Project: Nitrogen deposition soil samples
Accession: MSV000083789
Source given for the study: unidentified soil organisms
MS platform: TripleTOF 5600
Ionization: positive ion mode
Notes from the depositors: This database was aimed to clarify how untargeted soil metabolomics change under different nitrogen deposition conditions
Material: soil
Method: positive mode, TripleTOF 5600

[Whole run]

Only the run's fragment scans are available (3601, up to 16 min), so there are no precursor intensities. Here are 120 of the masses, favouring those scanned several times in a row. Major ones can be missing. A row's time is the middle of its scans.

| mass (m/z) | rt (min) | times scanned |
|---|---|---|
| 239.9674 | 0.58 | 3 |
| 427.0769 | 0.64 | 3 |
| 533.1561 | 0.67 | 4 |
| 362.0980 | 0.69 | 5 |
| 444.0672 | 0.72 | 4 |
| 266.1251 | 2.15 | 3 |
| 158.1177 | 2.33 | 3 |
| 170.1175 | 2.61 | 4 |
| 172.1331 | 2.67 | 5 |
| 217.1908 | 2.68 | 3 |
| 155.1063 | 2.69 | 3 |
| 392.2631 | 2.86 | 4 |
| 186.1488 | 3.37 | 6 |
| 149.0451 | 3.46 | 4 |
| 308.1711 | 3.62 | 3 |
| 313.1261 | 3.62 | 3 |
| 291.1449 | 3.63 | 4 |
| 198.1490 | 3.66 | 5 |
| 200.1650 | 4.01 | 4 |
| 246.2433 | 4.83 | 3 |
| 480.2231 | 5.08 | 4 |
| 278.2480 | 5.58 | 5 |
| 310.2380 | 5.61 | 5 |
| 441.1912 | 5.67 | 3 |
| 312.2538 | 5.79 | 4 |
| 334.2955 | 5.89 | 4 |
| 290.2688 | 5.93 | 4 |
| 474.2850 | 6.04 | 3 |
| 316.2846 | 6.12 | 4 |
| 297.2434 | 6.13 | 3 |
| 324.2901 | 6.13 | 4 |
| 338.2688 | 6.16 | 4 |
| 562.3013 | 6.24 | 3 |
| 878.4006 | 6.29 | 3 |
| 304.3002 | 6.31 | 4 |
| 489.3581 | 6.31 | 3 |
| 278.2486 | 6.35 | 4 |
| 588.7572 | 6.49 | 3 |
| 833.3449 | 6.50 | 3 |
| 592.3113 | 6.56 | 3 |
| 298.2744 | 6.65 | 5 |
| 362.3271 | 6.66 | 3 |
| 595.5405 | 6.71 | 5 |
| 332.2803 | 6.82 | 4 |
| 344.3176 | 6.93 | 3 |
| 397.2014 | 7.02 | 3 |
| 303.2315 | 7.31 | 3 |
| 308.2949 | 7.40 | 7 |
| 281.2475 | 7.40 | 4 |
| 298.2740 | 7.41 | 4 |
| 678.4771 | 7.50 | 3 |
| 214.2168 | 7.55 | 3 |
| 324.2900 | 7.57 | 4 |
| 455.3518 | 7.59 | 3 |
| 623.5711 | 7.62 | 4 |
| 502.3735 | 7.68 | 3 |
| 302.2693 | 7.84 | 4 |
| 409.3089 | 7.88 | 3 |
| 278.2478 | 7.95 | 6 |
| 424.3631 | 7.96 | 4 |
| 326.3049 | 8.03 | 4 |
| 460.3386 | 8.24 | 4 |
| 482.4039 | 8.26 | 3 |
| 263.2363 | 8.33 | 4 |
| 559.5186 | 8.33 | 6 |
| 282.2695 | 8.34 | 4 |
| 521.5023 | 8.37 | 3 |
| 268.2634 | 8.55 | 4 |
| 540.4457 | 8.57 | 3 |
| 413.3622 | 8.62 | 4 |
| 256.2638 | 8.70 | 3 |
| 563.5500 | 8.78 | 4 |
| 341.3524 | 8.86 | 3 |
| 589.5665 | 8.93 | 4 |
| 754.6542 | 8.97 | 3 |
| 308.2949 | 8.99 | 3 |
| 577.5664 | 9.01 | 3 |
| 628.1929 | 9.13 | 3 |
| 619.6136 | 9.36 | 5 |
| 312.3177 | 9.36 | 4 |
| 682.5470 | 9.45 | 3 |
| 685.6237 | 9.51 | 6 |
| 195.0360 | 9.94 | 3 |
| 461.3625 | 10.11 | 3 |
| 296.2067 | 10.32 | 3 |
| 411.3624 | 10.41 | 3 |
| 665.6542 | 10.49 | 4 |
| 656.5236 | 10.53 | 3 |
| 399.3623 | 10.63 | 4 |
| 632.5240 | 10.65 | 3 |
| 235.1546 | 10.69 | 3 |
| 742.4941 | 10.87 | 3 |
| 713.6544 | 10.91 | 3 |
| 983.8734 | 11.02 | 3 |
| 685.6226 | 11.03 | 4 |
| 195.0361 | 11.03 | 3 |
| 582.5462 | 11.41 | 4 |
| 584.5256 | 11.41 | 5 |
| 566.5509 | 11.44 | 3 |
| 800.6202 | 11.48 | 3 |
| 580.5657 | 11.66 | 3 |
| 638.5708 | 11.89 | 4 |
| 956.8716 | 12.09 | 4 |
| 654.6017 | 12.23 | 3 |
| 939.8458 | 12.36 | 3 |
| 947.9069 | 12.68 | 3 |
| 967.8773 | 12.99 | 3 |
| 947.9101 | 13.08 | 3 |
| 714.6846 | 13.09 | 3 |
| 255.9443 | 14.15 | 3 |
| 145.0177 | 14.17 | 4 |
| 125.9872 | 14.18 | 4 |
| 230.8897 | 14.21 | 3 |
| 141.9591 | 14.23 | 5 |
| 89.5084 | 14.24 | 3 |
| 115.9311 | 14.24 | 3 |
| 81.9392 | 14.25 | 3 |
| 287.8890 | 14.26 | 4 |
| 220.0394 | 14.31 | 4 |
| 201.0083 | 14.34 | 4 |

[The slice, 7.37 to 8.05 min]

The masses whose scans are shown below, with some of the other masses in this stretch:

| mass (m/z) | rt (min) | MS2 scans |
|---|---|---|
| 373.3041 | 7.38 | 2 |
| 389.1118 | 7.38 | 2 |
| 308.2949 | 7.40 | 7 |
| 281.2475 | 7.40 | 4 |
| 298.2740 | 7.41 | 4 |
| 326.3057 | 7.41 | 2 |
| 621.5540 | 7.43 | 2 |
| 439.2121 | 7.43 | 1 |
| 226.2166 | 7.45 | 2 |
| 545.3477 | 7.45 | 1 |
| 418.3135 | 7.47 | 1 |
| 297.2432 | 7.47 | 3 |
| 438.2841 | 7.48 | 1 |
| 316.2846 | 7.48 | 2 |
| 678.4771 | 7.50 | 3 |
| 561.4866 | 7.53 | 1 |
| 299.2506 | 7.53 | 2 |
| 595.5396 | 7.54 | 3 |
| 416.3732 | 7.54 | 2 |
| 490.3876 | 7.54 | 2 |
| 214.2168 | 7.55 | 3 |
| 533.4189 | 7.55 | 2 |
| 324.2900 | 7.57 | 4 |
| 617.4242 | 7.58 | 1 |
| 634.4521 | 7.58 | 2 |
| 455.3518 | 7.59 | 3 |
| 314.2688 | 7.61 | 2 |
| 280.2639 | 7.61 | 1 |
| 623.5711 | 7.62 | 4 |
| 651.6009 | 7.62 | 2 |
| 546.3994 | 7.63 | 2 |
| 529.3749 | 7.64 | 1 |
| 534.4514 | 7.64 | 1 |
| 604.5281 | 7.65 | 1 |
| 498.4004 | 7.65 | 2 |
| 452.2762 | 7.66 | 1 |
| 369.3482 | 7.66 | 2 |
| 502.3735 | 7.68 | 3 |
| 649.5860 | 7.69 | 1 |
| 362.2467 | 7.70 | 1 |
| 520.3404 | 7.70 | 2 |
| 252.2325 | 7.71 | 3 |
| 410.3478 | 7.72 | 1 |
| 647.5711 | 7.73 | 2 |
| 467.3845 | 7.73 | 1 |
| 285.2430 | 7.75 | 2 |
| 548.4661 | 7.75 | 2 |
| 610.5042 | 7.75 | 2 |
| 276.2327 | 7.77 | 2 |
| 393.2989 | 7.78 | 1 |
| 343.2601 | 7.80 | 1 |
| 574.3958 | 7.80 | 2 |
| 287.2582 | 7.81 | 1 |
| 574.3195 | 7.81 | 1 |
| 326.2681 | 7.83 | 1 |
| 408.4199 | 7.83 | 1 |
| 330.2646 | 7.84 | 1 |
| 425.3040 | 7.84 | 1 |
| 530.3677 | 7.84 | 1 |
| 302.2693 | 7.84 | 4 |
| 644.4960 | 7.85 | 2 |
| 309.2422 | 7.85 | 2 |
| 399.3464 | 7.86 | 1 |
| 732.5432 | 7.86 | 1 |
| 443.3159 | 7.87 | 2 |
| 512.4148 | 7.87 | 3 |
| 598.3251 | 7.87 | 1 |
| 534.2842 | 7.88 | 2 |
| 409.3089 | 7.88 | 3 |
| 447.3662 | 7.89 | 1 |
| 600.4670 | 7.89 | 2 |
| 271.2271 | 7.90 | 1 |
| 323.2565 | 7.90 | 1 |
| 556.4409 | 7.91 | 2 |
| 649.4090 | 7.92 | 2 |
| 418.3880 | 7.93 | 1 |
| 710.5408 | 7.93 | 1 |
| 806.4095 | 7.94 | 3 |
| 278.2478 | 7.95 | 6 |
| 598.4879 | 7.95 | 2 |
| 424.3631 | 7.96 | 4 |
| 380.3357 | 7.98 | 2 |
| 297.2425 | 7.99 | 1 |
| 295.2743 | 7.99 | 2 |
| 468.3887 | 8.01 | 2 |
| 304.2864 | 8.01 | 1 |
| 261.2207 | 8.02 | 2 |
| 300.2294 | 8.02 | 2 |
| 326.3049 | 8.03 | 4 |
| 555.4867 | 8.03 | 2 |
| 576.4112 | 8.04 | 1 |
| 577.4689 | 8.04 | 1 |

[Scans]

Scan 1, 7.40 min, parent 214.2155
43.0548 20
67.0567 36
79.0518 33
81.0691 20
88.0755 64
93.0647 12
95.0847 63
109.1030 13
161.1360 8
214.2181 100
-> [M+H]+ of C13H27NO; a weak lead is Tridecanamide, CCCCCCCCCCCCC(N)=O or something close to it. A better scan would help confirm this. (p = 0.51).
Assigned peaks: 214.2181 C13H28NO+ precursor; 109.1030 C8H13+; 95.0847 C7H11+; 88.0755 C4H10NO+ (C9H18 lost); 81.0691 C6H9+; 43.0548 C3H7+ (C10H21NO lost)

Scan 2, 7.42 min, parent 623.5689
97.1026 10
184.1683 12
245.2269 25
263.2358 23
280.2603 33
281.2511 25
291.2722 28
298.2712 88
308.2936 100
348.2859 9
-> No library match. No formula scored well. By mass alone: 97.1026 C7H13+.

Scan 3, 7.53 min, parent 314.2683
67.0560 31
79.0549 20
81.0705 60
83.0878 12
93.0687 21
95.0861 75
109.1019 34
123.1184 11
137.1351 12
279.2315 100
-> The ion is C18H36NO3+. (p = 1.00).
Assigned peaks: 279.2315 C18H31O2+ (H2O + NH3 lost); 123.1184 C9H15+ (C9H21NO3 lost); 109.1019 C8H13+; 95.0861 C7H11+; 93.0687 C7H9+; 81.0705 C6H9+; 79.0549 C6H7+; 67.0560 C5H7+

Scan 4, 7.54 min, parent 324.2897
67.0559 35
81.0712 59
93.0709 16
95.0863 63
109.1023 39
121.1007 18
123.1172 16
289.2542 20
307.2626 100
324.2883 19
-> The ion is C20H38NO2+. (p = 1.00).
Assigned peaks: 324.2883 C20H38NO2+ precursor; 307.2626 C20H35O2+ (NH3 lost); 289.2542 C20H33O+ (H2O + NH3 lost); 123.1172 C9H15+; 121.1007 C9H13+; 109.1023 C8H13+; 95.0863 C7H11+; 93.0709 C7H9+; 81.0712 C6H9+; 67.0559 C5H7+

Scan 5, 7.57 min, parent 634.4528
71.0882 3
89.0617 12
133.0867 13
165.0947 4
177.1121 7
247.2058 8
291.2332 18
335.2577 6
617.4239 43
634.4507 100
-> [M+NH4]+ of C33H60O10. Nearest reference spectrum Nonoxynol-9, CCCCCCCCCc1ccc(OCCOCCOCCOCCOCCOCCOCCOCCOCCO)cc1; the fit is partial, so an isomer is as likely.
Assigned peaks: 617.4239 C33H61O10+ (NH3 lost); 335.2577 C21H35O3+; 291.2332 C19H31O2+; 247.2058 C17H27O+; 177.1121 C8H17O4+; 133.0867 C6H13O3+

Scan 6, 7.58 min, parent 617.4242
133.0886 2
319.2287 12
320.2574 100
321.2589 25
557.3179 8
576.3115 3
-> Elutes with scan 5, and together they fit one molecule, C33H60O10, as [M+NH4]+ there and [M+H]+ here. [M+H]+ of C33H60O10; a weak lead is Nonoxynol-9, CCCCCCCCCc1ccc(OCCOCCOCCOCCOCCOCCOCCOCCOCCO)cc1 or something close to it. Another ion of the same compound would help confirm this. (p = 0.55).
Assigned peaks: 319.2287 C20H31O3+

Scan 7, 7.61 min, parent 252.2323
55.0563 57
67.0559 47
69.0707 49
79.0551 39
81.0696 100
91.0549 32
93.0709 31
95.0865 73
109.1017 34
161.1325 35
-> The ion is C16H30NO+. (p = 1.00).
Assigned peaks: 109.1017 C8H13+ (C8H17NO lost); 95.0865 C7H11+ (C9H19NO lost); 93.0709 C7H9+ (C9H21NO lost); 91.0549 C7H7+; 81.0696 C6H9+ (C10H21NO lost); 79.0551 C6H7+ (C10H23NO lost); 69.0707 C5H9+ (C11H21NO lost); 67.0559 C5H7+ (C11H23NO lost)

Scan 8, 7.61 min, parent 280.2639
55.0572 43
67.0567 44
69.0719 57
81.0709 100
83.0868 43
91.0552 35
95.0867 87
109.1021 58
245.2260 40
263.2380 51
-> The ion is C18H34NO+. (p = 1.00). Likely class: Fatty Acyls.
Assigned peaks: 263.2380 C18H31O+ (NH3 lost); 245.2260 C18H29+ (H2O + NH3 lost); 109.1021 C8H13+ (C10H21NO lost); 95.0867 C7H11+ (C11H23NO lost); 91.0552 C7H7+; 83.0868 C6H11+ (C12H23NO lost); 81.0709 C6H9+ (C12H25NO lost)

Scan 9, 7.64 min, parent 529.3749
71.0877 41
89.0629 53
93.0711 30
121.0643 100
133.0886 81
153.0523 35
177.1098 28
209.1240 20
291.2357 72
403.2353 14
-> The ion is C29H53O8+. Another ion of the same compound would help confirm this.

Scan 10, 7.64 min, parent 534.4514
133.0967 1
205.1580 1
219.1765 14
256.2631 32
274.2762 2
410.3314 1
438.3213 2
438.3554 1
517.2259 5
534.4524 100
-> Ion formula probably C33H60NO4+. (p = 0.57).
Assigned peaks: 534.4524 C33H60NO4+ precursor; 438.3554 C26H48NO4+ (C7H12 lost); 410.3314 C24H44NO4+ (C9H16 lost); 274.2762 C16H36NO2+; 256.2631 C16H34NO+; 219.1765 C15H23O+; 205.1580 C14H21O+

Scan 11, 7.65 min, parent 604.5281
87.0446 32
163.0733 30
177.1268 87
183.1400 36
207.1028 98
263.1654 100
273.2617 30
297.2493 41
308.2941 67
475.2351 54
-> Ion formula probably C38H70NO4+. (p = 0.58).
Assigned peaks: 308.2941 C20H38NO+; 263.1654 C16H23O3+; 207.1028 C12H15O3+; 183.1400 C11H19O2+; 177.1268 C12H17O+; 87.0446 C4H7O2+

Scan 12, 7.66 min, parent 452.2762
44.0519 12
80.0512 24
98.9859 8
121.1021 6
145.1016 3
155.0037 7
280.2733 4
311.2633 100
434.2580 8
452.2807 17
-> The ion is C21H43NO7P+. A better scan would help confirm this. Much of the strong signal is not assigned to this ion.

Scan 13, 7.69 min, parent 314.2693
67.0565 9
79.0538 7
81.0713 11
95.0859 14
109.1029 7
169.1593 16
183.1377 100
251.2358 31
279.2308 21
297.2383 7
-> The ion is C18H36NO3+. (p = 0.99).
Assigned peaks: 279.2308 C18H31O2+ (H2O + NH3 lost); 251.2358 C17H31O+ (CH5NO2 lost); 183.1377 C11H19O2+ (C7H17NO lost); 169.1593 C11H21O+ (C7H15NO2 lost); 109.1029 C8H13+; 95.0859 C7H11+; 81.0713 C6H9+; 79.0538 C6H7+

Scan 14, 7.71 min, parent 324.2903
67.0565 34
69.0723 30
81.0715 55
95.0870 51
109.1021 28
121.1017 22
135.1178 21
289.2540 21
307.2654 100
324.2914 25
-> The ion is C20H38NO2+. (p = 1.00).
Assigned peaks: 324.2914 C20H38NO2+ precursor; 307.2654 C20H35O2+ (NH3 lost); 289.2540 C20H33O+ (H2O + NH3 lost); 135.1178 C10H15+ (C10H23NO2 lost); 121.1017 C9H13+; 109.1021 C8H13+; 95.0870 C7H11+; 81.0715 C6H9+

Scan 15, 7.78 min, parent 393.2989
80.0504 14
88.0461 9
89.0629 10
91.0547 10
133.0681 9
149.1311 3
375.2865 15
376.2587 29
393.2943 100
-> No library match. No formula scored well. Losses from the precursor: H2O to 375.2865. By mass alone: 91.0547 C7H7+, 80.0504 C5H6N+.

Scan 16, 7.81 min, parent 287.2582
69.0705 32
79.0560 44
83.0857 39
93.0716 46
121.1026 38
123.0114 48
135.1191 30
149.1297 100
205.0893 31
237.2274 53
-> The ion is C17H35O3+. (p = 0.92). Likely class: Fatty Acyls.
Assigned peaks: 121.1026 C9H13+; 93.0716 C7H9+; 83.0857 C6H11+; 79.0560 C6H7+; 69.0705 C5H9+

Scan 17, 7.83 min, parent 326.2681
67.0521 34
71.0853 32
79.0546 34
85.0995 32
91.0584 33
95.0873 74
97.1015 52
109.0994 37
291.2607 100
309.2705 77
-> Ion formula probably C19H36NO3+. Much of the strong signal is not assigned to this ion.

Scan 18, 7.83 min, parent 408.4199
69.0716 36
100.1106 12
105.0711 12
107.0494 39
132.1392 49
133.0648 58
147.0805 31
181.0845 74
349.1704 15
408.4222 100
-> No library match. No formula scored well. By mass alone: 132.1392 C7H18NO+, 105.0711 C8H9+, 69.0716 C5H9+.

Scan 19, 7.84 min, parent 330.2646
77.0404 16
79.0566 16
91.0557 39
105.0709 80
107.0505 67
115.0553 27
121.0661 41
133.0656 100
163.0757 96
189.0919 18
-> Ion formula probably C18H36NO4+. (p = 0.77).
Assigned peaks: 163.0757 C10H11O2+; 133.0656 C9H9O+; 121.0661 C8H9O+; 115.0553 C9H7+; 107.0505 C7H7O+; 105.0709 C8H9+; 91.0557 C7H7+; 77.0404 C6H5+

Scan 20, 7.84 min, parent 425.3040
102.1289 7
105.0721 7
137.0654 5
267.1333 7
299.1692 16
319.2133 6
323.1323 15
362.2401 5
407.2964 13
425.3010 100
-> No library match. No formula scored well. Losses from the precursor: H2O to 407.2964. By mass alone: 102.1289 C6H16N+.

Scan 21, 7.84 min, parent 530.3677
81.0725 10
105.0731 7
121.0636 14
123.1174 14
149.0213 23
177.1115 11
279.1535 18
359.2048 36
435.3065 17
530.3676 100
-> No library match. No formula scored well. By mass alone: 123.1174 C9H15+.

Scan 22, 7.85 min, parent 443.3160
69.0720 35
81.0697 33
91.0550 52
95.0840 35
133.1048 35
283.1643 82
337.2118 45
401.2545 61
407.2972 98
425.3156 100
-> Ion formula probably C28H43O4+. Another ion of the same compound would help confirm this. Much of the strong signal is not assigned to this ion.

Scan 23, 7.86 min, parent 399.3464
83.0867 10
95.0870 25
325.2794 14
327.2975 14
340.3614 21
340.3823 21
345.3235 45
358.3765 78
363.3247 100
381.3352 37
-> Ion formula probably C24H47O4+.

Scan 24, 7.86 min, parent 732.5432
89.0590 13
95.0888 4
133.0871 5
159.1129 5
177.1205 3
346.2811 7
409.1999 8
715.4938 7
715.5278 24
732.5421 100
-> [M+NH4]+ of C36H74O13; a weak lead is CCCCCCCCCCCCOCCOCCOCCOCCOCCOCCOCCOCCOCCOCCOCCOCCO or something close to it. A better scan would help confirm this. (p = 0.64).
Assigned peaks: 732.5421 C36H78NO13+ precursor; 715.5278 C36H75O13+ (NH3 lost); 133.0871 C6H13O3+; 89.0590 C4H9O2+

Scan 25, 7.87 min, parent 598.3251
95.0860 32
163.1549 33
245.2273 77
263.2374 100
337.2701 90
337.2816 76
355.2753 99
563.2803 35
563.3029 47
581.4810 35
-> Ion formula probably C27H52NO11S+. (p = 0.75).
Assigned peaks: 263.2374 C18H31O+; 245.2273 C18H29+; 95.0860 C7H11+

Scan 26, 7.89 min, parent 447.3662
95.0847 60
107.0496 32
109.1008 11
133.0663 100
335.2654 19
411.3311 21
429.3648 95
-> Ion formula probably C25H51O6+. Another ion of the same compound would help confirm this. (p = 0.58).
Assigned peaks: 133.0663 C9H9O+; 109.1008 C8H13+; 107.0496 C7H7O+; 95.0847 C7H11+

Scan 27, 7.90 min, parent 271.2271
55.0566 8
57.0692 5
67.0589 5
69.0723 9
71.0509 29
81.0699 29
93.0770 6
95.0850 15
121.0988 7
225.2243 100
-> Ion formula probably C16H31O3+. Another ion of the same compound would help confirm this.

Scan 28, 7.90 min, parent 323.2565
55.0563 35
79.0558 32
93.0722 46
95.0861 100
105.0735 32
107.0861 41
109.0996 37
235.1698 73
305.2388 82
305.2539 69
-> The ion is C20H35O3+. Much of the strong signal is not assigned to this ion.

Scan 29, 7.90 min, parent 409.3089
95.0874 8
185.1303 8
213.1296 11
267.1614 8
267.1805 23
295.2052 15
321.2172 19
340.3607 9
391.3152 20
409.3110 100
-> Ion formula probably C28H41O2+. A better scan would help confirm this.

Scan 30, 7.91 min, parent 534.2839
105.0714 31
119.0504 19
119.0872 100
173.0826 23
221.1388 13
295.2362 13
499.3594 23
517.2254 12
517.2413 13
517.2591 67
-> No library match. Candidate ion formulas, none certain: C27H40N3O8+ 0.15. Losses from the precursor: NH3 to 517.2591.

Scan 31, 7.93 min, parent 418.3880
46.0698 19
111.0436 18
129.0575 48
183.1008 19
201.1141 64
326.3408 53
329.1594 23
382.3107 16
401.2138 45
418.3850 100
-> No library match. Candidate ion formulas, none certain: C24H52NO4+ 0.25.

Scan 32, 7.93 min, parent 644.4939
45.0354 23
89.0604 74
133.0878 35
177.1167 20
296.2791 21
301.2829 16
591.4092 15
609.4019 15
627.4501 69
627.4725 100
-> Ion formula probably C32H70NO11+. (p = 0.62).
Assigned peaks: 627.4725 C32H67O11+ (NH3 lost); 133.0878 C6H13O3+; 89.0604 C4H9O2+

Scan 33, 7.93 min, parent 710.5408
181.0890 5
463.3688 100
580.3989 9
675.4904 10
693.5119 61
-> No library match. Candidate ion formulas, none certain: C44H72NO6+ 0.14. Losses from the precursor: NH3 to 693.5119.

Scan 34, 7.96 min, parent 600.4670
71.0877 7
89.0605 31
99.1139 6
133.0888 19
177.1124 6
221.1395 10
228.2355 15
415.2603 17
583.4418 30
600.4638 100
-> The ion is C30H66NO10+. A better scan would help confirm this. (p = 0.98).
Assigned peaks: 600.4638 C30H66NO10+ precursor; 583.4418 C30H63O10+ (NH3 lost); 221.1395 C10H21O5+; 177.1124 C8H17O4+; 89.0605 C4H9O2+

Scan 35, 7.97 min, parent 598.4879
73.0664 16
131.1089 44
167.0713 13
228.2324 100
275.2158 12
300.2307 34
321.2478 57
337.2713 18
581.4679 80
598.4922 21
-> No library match. No formula scored well. By mass alone: 73.0664 C4H9O+.

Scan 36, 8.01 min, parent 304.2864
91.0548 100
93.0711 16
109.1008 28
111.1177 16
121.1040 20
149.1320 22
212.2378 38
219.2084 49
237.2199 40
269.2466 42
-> Ion formula probably C17H38NO3+. (p = 0.51).
Assigned peaks: 269.2466 C17H33O2+ (H2O + NH3 lost); 237.2199 C16H29O+; 212.2378 C14H30N+ (C3H8O3 lost); 149.1320 C11H17+; 111.1177 C8H15+; 109.1008 C8H13+; 93.0711 C7H9+; 91.0548 C7H7+

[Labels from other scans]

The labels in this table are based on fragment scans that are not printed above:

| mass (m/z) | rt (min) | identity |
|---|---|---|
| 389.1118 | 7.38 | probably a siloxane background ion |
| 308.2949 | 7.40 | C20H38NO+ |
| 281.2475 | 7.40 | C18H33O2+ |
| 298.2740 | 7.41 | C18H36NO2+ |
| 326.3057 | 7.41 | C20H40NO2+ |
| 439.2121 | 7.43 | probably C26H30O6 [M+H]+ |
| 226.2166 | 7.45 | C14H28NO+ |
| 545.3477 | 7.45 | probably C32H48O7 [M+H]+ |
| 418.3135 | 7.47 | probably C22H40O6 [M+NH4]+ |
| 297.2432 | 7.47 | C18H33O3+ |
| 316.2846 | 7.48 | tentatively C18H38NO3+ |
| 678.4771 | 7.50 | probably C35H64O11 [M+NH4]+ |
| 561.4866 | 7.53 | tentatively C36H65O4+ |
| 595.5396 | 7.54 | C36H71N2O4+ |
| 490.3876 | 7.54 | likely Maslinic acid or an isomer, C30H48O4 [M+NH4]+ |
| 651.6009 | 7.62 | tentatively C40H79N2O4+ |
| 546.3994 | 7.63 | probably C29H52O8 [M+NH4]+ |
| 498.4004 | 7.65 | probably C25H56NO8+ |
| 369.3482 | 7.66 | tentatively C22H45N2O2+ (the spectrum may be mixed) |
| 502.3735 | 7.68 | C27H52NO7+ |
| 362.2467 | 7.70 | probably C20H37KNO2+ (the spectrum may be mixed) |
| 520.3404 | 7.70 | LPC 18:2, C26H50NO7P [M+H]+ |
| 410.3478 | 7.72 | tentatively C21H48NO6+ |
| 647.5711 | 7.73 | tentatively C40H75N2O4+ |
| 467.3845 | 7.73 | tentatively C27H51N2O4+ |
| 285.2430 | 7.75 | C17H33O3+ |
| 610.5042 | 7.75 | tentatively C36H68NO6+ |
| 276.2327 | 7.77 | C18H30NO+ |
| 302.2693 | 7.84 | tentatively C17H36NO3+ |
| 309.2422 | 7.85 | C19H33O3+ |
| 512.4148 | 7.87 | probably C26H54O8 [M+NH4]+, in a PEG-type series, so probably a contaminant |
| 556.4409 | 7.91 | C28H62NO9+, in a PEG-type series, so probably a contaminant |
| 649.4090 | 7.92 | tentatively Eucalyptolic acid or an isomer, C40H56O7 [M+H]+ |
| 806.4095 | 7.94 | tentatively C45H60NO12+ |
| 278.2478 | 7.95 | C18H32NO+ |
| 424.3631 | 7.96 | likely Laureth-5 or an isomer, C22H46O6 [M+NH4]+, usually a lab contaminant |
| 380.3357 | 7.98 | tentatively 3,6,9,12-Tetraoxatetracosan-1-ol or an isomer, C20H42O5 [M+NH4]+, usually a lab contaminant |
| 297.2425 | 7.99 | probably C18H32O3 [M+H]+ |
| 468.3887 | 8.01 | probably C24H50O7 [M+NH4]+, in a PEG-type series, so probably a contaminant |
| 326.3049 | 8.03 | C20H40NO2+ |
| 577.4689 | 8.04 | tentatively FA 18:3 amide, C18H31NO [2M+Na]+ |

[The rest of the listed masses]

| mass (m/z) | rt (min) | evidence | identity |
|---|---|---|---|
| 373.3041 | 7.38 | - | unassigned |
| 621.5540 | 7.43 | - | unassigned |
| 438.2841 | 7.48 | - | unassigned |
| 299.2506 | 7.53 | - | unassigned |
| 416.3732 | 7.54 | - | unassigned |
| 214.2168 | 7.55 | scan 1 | tentatively Tridecanamide or an isomer, C13H27NO [M+H]+ |
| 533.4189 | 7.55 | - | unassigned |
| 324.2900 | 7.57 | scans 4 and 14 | C20H38NO2+ |
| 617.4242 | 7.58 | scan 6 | tentatively Nonoxynol-9 or an isomer, C33H60O10 [M+H]+, usually a lab contaminant |
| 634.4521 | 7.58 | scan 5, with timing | probably [M+NH4]+ of the molecule that gives 617.4242 (tentatively Nonoxynol-9 or an isomer), usually a lab contaminant |
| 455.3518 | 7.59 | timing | probably [M+H-H2O]+ of the molecule that gives 490.3876 (likely Maslinic acid or an isomer) |
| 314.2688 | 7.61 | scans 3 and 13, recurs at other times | C18H36NO3+ (perhaps background, or a peak's tail) |
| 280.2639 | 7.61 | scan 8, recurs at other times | C18H34NO+ (perhaps background, or a peak's tail) |
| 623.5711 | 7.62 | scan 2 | unassigned |
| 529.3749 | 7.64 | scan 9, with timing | probably [M+H]+ of the molecule that gives 546.3994 (C29H52O8) |
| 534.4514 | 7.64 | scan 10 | tentatively C33H60NO4+ |
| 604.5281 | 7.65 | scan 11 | tentatively C38H70NO4+ |
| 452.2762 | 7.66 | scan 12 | probably C21H43NO7P+ (the spectrum may be mixed) |
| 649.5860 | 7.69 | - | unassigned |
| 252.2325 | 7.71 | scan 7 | C16H30NO+ |
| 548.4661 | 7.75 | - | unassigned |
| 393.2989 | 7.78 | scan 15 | unassigned |
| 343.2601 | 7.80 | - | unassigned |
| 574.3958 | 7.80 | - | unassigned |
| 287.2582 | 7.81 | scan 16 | C17H35O3+ |
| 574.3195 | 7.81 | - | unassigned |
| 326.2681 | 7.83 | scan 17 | tentatively C19H36NO3+ (the spectrum may be mixed) |
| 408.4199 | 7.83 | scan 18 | unassigned |
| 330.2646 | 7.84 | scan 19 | tentatively C18H36NO4+ |
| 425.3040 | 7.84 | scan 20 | unassigned |
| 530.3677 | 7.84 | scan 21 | unassigned |
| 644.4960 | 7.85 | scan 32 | tentatively C32H70NO11+, in a PEG-type series, so probably a contaminant |
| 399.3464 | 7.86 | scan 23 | tentatively C24H47O4+ |
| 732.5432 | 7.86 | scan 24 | tentatively CCCCCCCCCCCCOCCOCCOCCOCCOCCOCCOCCOCCOCCOCCOCCOCCO or an isomer, C36H74O13 [M+NH4]+, usually a lab contaminant |
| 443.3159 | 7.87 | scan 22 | tentatively C28H43O4+ (the spectrum may be mixed) |
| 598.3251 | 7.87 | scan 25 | tentatively C27H52NO11S+ |
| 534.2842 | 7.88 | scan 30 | unassigned |
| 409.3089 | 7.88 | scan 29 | tentatively C28H41O2+ |
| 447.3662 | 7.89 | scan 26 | tentatively C25H51O6+ |
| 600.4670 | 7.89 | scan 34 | probably C30H66NO10+, in a PEG-type series, so probably a contaminant |
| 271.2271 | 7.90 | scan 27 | tentatively C16H31O3+ |
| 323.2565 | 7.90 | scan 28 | probably C20H35O3+ (the spectrum may be mixed) |
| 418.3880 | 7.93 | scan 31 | unassigned |
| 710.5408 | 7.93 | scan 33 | unassigned |
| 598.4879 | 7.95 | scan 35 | unassigned |
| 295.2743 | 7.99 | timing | probably [M+NH4]+ of the molecule that gives 577.4689 (tentatively FA 18:3 amide) |
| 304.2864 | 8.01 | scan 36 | tentatively C17H38NO3+ |
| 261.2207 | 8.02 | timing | probably [M+H-NH3]+ of the molecule that gives 577.4689 (tentatively FA 18:3 amide) |
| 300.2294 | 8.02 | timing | probably [M+Na]+ of the molecule that gives 577.4689 (tentatively FA 18:3 amide) |
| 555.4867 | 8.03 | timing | probably [2M+H]+ of the molecule that gives 577.4689 (tentatively FA 18:3 amide) |
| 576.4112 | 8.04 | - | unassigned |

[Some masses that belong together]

- At 7.54 min, 2 masses probably come from one molecule, likely Maslinic acid or an isomer (C30H48O4): 490.3876 [M+NH4]+ and 455.3518 [M+H-H2O]+.
- At 7.58 min, 2 masses probably come from one molecule, tentatively Nonoxynol-9 or an isomer (C33H60O10), usually a lab contaminant: 617.4242 [M+H]+ and 634.4521 [M+NH4]+.
- At 7.63 min, 2 masses probably come from one molecule, C29H52O8: 546.3994 [M+NH4]+ and 529.3749 [M+H]+.
- At 8.04 min, 5 masses probably come from one molecule, tentatively FA 18:3 amide (C18H31NO): 577.4689 [2M+Na]+, 300.2294 [M+Na]+, 295.2743 [M+NH4]+, 555.4867 [2M+H]+ and 261.2207 [M+H-NH3]+.